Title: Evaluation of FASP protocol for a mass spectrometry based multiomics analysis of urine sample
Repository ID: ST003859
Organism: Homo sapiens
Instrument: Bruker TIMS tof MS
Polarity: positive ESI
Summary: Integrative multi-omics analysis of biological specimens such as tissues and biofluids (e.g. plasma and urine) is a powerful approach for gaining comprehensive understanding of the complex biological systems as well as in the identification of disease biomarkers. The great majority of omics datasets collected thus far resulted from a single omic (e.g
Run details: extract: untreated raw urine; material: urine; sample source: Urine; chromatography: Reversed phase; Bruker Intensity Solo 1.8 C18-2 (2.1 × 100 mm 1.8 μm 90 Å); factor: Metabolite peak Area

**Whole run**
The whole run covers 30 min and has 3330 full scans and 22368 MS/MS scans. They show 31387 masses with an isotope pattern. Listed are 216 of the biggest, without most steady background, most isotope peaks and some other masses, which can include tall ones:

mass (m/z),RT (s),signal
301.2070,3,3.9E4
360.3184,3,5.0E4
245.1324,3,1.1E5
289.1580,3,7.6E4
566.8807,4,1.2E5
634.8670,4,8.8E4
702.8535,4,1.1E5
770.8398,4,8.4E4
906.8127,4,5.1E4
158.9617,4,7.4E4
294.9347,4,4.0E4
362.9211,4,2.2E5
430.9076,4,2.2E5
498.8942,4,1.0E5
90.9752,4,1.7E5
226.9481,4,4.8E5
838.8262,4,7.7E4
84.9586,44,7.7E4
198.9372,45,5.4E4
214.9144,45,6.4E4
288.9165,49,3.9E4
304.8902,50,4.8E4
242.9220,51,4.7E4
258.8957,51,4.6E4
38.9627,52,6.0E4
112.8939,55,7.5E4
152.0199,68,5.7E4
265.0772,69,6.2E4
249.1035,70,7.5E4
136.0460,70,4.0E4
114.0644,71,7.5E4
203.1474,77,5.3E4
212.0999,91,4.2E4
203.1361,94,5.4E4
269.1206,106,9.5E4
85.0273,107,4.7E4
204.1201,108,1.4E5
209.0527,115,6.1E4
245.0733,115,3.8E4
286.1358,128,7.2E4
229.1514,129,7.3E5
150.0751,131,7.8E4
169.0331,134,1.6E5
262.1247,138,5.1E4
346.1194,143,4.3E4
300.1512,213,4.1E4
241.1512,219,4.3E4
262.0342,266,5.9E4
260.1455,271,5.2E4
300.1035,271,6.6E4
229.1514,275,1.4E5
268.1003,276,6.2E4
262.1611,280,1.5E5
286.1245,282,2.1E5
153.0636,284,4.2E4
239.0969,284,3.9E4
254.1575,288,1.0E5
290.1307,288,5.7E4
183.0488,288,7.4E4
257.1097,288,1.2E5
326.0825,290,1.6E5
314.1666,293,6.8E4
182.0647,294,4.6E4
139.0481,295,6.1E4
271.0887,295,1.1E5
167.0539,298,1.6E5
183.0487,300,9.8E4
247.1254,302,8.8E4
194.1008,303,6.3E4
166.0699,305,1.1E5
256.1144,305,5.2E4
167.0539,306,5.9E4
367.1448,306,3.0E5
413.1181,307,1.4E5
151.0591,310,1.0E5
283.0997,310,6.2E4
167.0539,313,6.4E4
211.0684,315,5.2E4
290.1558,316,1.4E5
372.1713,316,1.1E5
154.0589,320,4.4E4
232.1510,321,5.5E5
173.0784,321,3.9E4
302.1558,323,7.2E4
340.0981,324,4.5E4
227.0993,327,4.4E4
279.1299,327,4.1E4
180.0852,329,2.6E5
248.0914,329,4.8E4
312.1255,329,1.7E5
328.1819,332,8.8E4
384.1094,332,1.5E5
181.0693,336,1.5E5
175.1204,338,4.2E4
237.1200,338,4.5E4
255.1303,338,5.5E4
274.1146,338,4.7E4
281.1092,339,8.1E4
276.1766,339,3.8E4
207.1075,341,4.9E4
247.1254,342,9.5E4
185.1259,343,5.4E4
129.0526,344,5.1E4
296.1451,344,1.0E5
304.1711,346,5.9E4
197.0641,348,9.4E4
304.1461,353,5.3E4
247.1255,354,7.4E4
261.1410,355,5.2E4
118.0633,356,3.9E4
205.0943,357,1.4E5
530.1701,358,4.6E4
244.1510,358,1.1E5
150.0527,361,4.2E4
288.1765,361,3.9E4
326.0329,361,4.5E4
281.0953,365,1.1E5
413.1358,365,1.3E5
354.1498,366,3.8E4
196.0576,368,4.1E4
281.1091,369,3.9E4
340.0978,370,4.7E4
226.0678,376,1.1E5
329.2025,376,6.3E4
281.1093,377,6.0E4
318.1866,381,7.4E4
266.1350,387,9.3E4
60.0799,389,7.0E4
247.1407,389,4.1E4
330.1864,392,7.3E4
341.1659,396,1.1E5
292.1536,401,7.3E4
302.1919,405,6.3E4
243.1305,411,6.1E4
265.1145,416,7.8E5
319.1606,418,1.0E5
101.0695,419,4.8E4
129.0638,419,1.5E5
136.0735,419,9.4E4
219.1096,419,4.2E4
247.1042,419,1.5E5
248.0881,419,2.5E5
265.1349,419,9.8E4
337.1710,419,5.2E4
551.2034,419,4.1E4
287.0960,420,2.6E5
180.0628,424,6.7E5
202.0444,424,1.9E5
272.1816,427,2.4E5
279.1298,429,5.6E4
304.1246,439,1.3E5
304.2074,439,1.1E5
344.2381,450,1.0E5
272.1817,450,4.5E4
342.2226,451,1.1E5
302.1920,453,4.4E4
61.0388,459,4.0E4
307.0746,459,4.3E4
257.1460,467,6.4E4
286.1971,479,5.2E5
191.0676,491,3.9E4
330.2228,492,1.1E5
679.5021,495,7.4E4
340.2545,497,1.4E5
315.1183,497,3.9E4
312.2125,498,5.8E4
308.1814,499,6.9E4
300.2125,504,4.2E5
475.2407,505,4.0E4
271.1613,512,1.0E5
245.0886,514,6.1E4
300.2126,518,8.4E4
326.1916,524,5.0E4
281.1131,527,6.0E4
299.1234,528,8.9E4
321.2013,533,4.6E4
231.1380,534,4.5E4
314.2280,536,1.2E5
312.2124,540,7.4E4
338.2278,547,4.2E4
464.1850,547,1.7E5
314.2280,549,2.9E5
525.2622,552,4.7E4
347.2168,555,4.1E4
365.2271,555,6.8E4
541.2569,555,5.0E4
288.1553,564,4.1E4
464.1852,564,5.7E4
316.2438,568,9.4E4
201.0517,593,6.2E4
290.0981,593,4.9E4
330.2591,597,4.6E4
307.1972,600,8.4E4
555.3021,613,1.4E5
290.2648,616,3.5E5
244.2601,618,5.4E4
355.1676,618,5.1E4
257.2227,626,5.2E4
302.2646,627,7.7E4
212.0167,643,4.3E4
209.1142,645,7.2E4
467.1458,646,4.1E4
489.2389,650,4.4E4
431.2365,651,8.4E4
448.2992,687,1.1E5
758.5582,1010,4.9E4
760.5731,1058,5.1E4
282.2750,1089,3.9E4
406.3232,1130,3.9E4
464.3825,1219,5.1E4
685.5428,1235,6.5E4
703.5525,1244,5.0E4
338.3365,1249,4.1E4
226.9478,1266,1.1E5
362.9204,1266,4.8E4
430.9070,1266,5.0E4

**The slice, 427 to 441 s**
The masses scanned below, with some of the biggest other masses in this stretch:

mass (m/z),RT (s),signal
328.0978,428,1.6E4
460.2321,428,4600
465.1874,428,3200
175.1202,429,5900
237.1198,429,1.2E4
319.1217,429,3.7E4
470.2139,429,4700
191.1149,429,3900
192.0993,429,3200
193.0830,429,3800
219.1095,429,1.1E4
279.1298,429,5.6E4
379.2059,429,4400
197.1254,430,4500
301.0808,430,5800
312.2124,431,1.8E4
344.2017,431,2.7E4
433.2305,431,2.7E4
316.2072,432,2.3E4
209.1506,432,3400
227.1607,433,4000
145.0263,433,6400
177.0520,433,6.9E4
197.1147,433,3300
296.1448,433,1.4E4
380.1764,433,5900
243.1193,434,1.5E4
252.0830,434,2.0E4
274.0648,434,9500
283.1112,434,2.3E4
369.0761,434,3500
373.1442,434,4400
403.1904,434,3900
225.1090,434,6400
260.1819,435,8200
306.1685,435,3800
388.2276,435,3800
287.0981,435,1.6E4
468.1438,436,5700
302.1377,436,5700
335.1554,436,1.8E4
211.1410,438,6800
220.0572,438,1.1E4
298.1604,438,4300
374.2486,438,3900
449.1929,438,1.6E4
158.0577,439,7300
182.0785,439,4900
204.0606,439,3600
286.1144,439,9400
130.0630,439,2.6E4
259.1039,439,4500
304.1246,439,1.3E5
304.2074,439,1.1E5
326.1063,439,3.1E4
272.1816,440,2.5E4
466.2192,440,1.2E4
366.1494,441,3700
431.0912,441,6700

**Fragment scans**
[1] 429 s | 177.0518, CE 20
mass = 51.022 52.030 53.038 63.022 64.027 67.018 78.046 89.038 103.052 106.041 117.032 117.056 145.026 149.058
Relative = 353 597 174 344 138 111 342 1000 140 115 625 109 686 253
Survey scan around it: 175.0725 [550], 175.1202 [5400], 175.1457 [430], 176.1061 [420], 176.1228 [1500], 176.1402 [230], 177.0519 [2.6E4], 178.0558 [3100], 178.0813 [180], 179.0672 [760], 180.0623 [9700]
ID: Composition C10H9O3+; not identified further. This scan alone may not settle the call.
Fragment ions: 51.022 C4H3+ (loss of C6H6O3) | 53.038 C4H5+ (loss of C6H4O3) | 63.022 C5H3+ (loss of C5H6O3) | 67.018 C4H3O+ (loss of C6H6O2) | 89.038 C7H5+ (loss of C3H4O3) | 117.032 C8H5O+ (loss of C2H4O2) | 145.026 C9H5O2+ (loss of CH4O) | 149.058 C9H9O2+ (loss of CO)

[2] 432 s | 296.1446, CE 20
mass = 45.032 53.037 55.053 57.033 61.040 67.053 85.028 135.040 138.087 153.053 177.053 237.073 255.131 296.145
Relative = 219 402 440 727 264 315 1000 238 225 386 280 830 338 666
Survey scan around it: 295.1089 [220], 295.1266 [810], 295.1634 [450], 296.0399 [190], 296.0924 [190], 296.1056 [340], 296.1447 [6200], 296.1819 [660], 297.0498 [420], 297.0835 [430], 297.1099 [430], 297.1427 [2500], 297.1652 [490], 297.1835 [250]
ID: Ion formula probably C15H22NO5+. This scan alone may not settle the call.
Fragment ions: 45.032 C2H5O+ | 53.037 C4H5+ | 55.053 C4H7+ | 57.033 C3H5O+ | 67.053 C5H7+ | 85.028 C4H5O2+ | 153.053 C8H9O3+ (loss of C7H13NO2) | 177.053 C10H9O3+ (loss of C5H13NO2) | 237.073 C12H13O5+ (loss of C3H9N) | 296.145 precursor

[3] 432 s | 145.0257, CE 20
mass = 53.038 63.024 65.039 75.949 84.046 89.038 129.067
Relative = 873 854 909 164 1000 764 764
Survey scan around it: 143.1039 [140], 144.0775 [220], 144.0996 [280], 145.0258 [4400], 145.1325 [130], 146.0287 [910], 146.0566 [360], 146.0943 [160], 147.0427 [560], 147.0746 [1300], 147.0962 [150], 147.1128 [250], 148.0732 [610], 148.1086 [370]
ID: Appears at about the same time as scan 1, whose fragments include this mass, so it may be a piece formed before the scan. Going by this scan only: Ion formula probably C9H5O2+. This scan alone may not settle the call.

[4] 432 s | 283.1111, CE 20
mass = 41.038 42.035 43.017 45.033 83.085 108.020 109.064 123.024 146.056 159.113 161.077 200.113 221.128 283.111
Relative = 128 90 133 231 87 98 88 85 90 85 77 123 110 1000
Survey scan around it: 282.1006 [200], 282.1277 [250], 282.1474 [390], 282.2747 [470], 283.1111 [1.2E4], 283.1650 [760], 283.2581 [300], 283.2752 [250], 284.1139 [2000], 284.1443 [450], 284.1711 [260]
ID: By mass alone: 83.085 C6H11+, 45.033 C2H5O+, 43.017 C2H3O+, 42.035 C2H4N+, 41.038 C3H5+.

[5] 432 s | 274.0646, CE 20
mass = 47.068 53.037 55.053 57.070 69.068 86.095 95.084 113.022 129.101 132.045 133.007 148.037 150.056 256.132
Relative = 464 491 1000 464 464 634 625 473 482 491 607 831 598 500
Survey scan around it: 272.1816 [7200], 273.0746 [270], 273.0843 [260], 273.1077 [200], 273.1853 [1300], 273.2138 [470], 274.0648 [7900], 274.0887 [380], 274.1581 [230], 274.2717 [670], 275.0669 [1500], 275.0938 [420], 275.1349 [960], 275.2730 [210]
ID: Composition C12H13NNaO5+; not identified further. Another ion of the same compound would help confirm this.

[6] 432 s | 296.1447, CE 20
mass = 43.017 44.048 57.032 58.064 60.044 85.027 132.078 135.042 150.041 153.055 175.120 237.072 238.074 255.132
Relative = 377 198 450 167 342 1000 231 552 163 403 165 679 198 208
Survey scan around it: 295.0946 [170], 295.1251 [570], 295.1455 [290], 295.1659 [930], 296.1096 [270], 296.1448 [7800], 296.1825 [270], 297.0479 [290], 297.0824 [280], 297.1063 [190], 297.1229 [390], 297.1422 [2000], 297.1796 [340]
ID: Ion formula probably C15H22NO5+. This scan alone may not settle the call.
Fragment ions: 43.017 C2H3O+ | 44.048 C2H6N+ | 57.032 C3H5O+ | 58.064 C3H8N+ | 60.044 C2H6NO+ | 85.027 C4H5O2+ | 135.042 C8H7O2+ (loss of C7H15NO3) | 153.055 C8H9O3+ (loss of C7H13NO2) | 237.072 C12H13O5+ (loss of C3H9N)

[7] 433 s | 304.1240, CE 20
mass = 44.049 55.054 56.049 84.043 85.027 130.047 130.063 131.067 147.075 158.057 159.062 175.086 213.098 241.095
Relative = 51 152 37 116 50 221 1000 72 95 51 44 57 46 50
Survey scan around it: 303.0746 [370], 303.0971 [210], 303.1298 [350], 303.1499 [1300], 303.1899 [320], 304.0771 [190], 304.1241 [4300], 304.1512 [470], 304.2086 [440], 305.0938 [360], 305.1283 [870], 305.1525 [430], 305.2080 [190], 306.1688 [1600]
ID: [M+H]+ of C15H17N3O4; best candidate, uncertain: indol-3-ylacetylglutamine, NC(=O)CCC(NC(=O)Cc1c[nH]c2ccccc12)C(=O)O. This scan alone may not settle the call.
Fragment ions: 44.049 C2H6N+ | 55.054 C4H7+ | 84.043 C4H6NO+ | 130.047 C5H8NO3+ (loss of C10H10N2O) | 130.063 C9H8N+ (loss of C6H10N2O4) | 147.075 C5H11N2O3+ (loss of C10H7NO) | 175.086 C10H11N2O+ (loss of C5H7NO3) | 241.095 C14H13N2O2+ (loss of CH5NO2)
Chance of each structure for C15H17N3O4 [M+H]+: indol-3-ylacetylglutamine, NC(=O)CCC(NC(=O)Cc1c[nH]c2ccccc12)C(=O)O, p=0.68 | not listed, p=0.32

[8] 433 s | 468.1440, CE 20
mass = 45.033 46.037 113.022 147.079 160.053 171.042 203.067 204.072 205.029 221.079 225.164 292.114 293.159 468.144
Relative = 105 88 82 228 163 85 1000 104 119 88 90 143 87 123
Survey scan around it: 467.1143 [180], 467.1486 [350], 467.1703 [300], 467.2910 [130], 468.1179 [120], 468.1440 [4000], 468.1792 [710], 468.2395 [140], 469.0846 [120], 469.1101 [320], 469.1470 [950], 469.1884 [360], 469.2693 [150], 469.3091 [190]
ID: Losses from the precursor: C6H8O6 to 292.114. By mass alone: 45.033 C2H5O+.

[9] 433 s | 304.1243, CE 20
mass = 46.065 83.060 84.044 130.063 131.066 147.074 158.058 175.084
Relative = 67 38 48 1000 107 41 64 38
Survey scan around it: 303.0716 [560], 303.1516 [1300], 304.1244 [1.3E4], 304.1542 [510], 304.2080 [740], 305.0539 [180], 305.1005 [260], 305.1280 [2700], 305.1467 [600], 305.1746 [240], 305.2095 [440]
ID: [M+H]+ of C15H17N3O4, probably indol-3-ylacetylglutamine, NC(=O)CCC(NC(=O)Cc1c[nH]c2ccccc12)C(=O)O. Class: Carboxylic acids and derivatives.
Fragment ions: 46.065 C2H8N+ | 84.044 C4H6NO+ | 130.063 C9H8N+ indolylmethyl (quinolinium) | 147.074 C5H11N2O3+ from *NC(CCC(N)=O)C(=O)O | 158.058 C10H8NO+ from *C(=O)Cc1c[nH]c2ccccc12
Chance of each structure for C15H17N3O4 [M+H]+: indol-3-ylacetylglutamine, NC(=O)CCC(NC(=O)Cc1c[nH]c2ccccc12)C(=O)O, p=0.72 | not listed, p=0.28

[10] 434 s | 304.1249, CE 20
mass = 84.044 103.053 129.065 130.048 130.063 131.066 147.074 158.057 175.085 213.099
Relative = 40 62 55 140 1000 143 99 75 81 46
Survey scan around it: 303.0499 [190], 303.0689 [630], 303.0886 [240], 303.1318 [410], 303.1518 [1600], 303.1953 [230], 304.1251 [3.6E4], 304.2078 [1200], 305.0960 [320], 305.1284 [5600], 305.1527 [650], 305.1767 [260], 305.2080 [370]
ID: [M+H]+ of C15H17N3O4, probably indol-3-ylacetylglutamine, NC(=O)CCC(NC(=O)Cc1c[nH]c2ccccc12)C(=O)O. Class: Carboxylic acids and derivatives.
Fragment ions: 84.044 C4H6NO+ | 103.053 C8H7+ | 129.065 C5H9N2O2+ (loss of C10H9NO2) | 130.048 C5H8NO3+ from *C(CCC(N)=O)C(=O)O | 130.063 C9H8N+ indolylmethyl (quinolinium) | 147.074 C5H11N2O3+ from *NC(CCC(N)=O)C(=O)O | 175.085 C10H11N2O+ from *NC(=O)Cc1c[nH]c2ccccc12
Chance of each structure for C15H17N3O4 [M+H]+: indol-3-ylacetylglutamine, NC(=O)CCC(NC(=O)Cc1c[nH]c2ccccc12)C(=O)O, p=0.71 | not listed, p=0.29

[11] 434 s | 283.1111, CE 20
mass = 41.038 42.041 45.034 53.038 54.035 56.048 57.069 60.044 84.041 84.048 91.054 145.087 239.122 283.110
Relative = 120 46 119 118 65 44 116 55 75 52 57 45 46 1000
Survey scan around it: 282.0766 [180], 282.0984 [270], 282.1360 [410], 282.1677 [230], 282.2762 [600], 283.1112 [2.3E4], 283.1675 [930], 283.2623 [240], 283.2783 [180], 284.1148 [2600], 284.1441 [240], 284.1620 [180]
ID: Losses from the precursor: CO2 to 239.122. By mass alone: 60.044 C2H6NO+, 57.069 C4H9+, 56.048 C3H6N+, 54.035 C3H4N+, 45.034 C2H5O+, 41.038 C3H5+.

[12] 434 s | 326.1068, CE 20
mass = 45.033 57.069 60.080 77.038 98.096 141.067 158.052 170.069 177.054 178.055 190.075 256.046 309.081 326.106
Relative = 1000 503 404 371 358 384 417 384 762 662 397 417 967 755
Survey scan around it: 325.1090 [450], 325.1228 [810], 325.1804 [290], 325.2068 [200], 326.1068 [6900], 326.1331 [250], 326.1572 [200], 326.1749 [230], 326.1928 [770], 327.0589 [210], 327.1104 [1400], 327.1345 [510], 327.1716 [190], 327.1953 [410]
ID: Appears at about the same time as scan 9, and together they fit one molecule, C15H17N3O4, as [M+H]+ there and [M+Na]+ here. Going by this scan only: Tentative formulas, best first: C15H17N3NaO4+ 0.09. Losses from the precursor: NH3 to 309.081. By mass alone: 98.096 C6H12N+, 60.080 C3H10N+, 57.069 C4H9+, 45.033 C2H5O+.

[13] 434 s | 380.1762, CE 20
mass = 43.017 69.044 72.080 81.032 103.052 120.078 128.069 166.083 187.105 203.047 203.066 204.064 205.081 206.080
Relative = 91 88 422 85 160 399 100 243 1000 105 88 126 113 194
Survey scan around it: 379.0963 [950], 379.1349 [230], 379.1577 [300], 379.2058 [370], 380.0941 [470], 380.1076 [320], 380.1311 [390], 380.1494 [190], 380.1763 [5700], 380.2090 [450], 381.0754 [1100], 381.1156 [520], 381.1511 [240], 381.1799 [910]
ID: By mass alone: 72.080 C4H10N+, 69.044 C3H5N2+, 43.017 C2H3O+.

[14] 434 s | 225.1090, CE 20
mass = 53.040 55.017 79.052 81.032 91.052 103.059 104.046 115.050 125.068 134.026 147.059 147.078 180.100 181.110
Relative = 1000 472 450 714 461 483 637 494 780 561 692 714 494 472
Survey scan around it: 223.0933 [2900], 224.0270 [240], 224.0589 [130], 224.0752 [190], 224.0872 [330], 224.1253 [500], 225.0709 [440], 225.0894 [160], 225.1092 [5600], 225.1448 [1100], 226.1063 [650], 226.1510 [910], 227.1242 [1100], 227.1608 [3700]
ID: Ion formula probably C12H17O4+. This scan alone may not settle the call. Some main peaks are unassigned, so the spectrum may be mixed.

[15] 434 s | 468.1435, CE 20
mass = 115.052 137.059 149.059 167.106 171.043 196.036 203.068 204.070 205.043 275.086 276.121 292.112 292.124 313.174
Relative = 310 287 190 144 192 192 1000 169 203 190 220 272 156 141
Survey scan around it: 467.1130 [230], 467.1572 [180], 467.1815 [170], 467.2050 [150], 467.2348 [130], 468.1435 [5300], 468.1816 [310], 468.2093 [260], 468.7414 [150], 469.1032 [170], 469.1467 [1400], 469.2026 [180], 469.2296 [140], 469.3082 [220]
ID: Losses from the precursor: C6H8O6 to 292.112.

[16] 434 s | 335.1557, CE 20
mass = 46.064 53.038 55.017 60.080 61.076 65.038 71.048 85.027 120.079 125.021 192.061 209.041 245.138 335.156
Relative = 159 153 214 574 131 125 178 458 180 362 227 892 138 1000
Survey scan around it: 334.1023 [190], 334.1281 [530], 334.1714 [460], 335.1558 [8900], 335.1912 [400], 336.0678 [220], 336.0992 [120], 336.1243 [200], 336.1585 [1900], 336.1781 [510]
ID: Tentative formulas, best first: C15H24N2NaO5+ 0.08. By mass alone: 61.076 C2H9N2+, 60.080 C3H10N+, 55.017 C3H3O+, 46.064 C2H8N+.

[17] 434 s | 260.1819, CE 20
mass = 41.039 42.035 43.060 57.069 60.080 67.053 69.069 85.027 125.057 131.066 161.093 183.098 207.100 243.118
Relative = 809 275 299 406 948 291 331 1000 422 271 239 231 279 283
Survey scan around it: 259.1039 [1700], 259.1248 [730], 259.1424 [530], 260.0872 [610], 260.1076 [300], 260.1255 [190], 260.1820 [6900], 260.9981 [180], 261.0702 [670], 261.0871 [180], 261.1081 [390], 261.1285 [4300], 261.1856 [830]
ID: Composition C13H26NO4+; not identified further. This scan alone may not settle the call.
Fragment ions: 41.039 C3H5+ | 42.035 C2H4N+ | 57.069 C4H9+ | 60.080 C3H10N+ | 67.053 C5H7+ (loss of C8H19NO4) | 69.069 C5H9+ (loss of C8H17NO4) | 85.027 C4H5O2+ (loss of C9H21NO2) | 125.057 C7H9O2+

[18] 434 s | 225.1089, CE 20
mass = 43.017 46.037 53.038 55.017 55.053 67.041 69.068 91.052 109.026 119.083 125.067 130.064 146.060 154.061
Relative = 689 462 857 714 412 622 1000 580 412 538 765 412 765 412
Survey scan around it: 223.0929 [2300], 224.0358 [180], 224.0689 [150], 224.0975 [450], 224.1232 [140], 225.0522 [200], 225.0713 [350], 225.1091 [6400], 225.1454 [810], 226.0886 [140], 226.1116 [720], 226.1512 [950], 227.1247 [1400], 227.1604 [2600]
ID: Ion formula probably C12H17O4+. This scan alone may not settle the call.
Fragment ions: 43.017 C2H3O+ (loss of C10H14O3) | 53.038 C4H5+ (loss of C8H12O4) | 55.017 C3H3O+ (loss of C9H14O3) | 55.053 C4H7+ (loss of C8H10O4) | 69.068 C5H9+ (loss of C7H8O4) | 91.052 C7H7+ (loss of C5H10O4) | 109.026 C6H5O2+ (loss of C6H12O2) | 119.083 C9H11+ (loss of C3H6O4)

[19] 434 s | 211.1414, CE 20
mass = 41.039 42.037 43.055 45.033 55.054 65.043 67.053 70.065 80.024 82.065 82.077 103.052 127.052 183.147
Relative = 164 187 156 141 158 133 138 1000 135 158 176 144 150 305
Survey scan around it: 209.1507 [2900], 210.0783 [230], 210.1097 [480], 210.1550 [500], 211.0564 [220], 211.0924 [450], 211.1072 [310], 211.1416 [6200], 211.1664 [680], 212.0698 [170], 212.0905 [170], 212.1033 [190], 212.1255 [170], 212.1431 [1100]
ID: [M+H]+ of C11H18N2O2; a weak lead is Cyclo(proline-leucine), CC(C)CC1NC(=O)C2CCCN2C1=O or something close to it. This scan alone may not settle the call.
Fragment ions: 41.039 C3H5+ (loss of C8H14N2O2) | 43.055 C3H7+ (loss of C8H12N2O2) | 45.033 C2H5O+ (loss of C9H14N2O) | 55.054 C4H7+ (loss of C7H12N2O2) | 67.053 C5H7+ (loss of C6H12N2O2) | 70.065 C4H8N+ (loss of C7H11NO2) | 82.065 C5H8N+ (loss of C6H11NO2) | 103.052 C3H7N2O2+ (loss of C8H12) | 183.147 C10H19N2O+ (loss of CO)

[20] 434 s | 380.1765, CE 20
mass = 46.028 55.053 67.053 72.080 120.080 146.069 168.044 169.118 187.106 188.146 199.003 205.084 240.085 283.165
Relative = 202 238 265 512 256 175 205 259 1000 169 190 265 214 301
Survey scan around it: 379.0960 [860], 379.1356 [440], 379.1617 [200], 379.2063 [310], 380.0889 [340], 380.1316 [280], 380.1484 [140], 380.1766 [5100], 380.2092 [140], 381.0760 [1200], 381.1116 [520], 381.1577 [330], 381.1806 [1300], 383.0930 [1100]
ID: By mass alone: 72.080 C4H10N+, 55.053 C4H7+.

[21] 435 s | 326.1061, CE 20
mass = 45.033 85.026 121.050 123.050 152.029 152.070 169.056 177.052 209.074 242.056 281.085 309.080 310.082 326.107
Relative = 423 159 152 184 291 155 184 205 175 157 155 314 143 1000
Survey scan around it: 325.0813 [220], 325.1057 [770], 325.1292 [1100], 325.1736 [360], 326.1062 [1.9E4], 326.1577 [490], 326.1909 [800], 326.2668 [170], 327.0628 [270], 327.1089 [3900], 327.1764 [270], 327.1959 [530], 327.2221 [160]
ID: Appears at about the same time as scan 9, and together they fit one molecule, C15H17N3O4, as [M+H]+ there and [M+Na]+ here. [M+Na]+ of C15H17N3O4; best candidate, uncertain: indol-3-ylacetylglutamine, NC(=O)CCC(NC(=O)Cc1c[nH]c2ccccc12)C(=O)O. Class: Carboxylic acids and derivatives. Another ion of the same compound would help confirm this.
Fragment ions: 45.033 C2H5O+ | 121.050 C4H9O4+ | 152.070 C8H10NO2+ (loss of C7H7N2NaO2) | 169.056 C5H10N2NaO3+ (loss of C10H7NO) | 281.085 C14H14N2NaO3+ (loss of CH3NO) | 309.080 C15H14N2NaO4+ (loss of NH3) | 326.107 precursor

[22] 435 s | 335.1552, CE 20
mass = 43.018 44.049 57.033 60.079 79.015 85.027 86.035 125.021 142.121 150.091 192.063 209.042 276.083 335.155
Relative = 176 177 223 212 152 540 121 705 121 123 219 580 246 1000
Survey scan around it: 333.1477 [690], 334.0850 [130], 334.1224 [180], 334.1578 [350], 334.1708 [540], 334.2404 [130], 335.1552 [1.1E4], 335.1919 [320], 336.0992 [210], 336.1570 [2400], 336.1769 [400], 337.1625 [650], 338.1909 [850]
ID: Losses from the precursor: C3H9N to 276.083. By mass alone: 60.079 C3H10N+, 57.033 C3H5O+, 44.049 C2H6N+, 43.018 C2H3O+.

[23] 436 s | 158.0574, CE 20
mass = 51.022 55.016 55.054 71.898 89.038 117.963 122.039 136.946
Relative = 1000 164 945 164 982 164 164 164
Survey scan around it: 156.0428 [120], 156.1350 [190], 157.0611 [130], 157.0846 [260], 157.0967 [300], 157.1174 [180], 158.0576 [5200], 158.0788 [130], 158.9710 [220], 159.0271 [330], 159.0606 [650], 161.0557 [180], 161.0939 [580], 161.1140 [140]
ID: Tentative formulas, best first: C10H8NO+ 0.41. By mass alone: 55.054 C4H7+.

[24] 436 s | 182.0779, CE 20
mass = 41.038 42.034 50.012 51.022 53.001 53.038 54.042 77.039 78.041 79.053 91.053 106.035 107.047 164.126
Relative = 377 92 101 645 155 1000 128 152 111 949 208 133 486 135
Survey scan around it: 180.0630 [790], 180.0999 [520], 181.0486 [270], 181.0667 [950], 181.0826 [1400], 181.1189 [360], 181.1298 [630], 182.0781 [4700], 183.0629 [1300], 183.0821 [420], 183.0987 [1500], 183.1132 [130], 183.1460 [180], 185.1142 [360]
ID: Ion formula probably C9H12NO3+. The call may need more than this one scan.
Fragment ions: 41.038 C3H5+ (loss of C6H7NO3) | 42.034 C2H4N+ (loss of C7H8O3) | 51.022 C4H3+ (loss of C5H9NO3) | 53.001 C3HO+ (loss of C6H11NO2) | 53.038 C4H5+ (loss of C5H7NO3) | 77.039 C6H5+ (loss of C3H7NO3) | 79.053 C6H7+ (loss of C3H5NO3) | 91.053 C7H7+ (loss of C2H5NO3) | 107.047 C7H7O+ (loss of C2H5NO2)

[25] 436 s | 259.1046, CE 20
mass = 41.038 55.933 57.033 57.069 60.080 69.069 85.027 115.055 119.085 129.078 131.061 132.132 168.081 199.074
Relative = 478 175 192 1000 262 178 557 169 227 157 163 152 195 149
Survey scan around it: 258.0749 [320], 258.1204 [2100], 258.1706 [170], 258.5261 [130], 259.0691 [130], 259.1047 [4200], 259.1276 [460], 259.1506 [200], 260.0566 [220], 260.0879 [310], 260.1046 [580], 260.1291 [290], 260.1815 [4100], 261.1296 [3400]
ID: Tentative formulas, best first: C14H15N2O3+ 0.32. By mass alone: 69.069 C5H9+, 60.080 C3H10N+, 57.069 C4H9+, 57.033 C3H5O+, 41.038 C3H5+.

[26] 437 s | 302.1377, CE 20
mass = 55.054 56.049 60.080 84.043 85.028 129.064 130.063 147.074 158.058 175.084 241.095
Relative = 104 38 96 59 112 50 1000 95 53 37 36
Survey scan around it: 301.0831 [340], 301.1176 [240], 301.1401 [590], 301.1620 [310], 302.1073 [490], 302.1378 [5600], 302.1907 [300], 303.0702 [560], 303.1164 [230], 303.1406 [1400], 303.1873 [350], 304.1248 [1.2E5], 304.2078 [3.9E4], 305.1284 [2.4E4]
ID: By mass alone: 60.080 C3H10N+, 55.054 C4H7+.

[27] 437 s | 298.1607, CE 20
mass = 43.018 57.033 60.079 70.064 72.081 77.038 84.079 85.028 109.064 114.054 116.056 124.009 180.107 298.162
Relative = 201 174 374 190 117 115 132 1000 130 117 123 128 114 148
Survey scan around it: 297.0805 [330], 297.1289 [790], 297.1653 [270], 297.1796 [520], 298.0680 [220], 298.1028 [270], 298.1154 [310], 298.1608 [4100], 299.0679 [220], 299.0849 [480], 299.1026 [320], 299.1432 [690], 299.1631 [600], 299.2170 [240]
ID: Tentative formulas, best first: C15H24NO5+ 0.20. By mass alone: 84.079 C5H10N+, 72.081 C4H10N+, 70.064 C4H8N+, 60.079 C3H10N+, 57.033 C3H5O+, 43.018 C2H3O+. Commonly read as 70.064 (proline immonium), though other structures fit.

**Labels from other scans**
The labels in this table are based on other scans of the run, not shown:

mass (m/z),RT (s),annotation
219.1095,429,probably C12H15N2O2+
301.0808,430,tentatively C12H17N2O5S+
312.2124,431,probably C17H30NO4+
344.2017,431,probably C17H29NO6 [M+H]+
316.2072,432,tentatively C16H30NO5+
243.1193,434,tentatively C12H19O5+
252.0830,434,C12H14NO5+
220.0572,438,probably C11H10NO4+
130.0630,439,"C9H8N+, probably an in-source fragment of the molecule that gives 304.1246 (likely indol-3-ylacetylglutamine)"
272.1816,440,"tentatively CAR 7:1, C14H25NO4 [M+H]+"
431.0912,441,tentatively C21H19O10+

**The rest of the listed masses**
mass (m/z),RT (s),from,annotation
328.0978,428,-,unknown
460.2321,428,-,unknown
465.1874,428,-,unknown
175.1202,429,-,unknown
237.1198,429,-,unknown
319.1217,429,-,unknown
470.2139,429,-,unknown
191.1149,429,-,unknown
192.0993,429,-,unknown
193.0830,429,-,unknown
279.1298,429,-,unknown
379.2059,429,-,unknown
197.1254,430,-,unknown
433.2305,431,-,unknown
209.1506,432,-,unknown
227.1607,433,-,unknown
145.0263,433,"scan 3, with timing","C9H5O2+, probably an in-source fragment of the molecule that gives 177.0520 (C10H9O3+)"
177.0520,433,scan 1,probably C10H9O3+
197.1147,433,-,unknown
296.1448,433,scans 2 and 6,tentatively C15H22NO5+
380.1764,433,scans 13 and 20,unknown
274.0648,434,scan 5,probably C12H13NNaO5+
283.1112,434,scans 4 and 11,unknown
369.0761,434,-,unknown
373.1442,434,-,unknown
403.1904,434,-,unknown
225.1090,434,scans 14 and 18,tentatively C12H17O4+ (the spectrum may be mixed)
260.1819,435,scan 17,probably C13H26NO4+
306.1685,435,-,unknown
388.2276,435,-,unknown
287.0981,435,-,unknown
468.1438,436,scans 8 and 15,unknown
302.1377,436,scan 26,unknown
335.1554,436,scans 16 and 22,unknown
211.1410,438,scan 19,"tentatively Cyclo(proline-leucine) or an isomer, C11H18N2O2 [M+H]+"
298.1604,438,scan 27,unknown
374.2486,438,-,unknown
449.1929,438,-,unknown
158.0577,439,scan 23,unknown
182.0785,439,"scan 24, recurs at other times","tentatively C9H12NO3+ (perhaps background, or a peak's tail)"
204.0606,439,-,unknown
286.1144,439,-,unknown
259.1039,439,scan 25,unknown
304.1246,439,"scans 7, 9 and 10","likely indol-3-ylacetylglutamine, C15H17N3O4 [M+H]+"
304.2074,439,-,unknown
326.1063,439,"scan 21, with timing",probably [M+Na]+ of the molecule that gives 304.1246 (likely indol-3-ylacetylglutamine)
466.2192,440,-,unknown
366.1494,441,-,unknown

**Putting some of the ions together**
- At 439 s, 3 masses probably come from one molecule, likely indol-3-ylacetylglutamine (C15H17N3O4): 304.1246 [M+H]+, 326.1063 [M+Na]+ and 130.0630 fragment.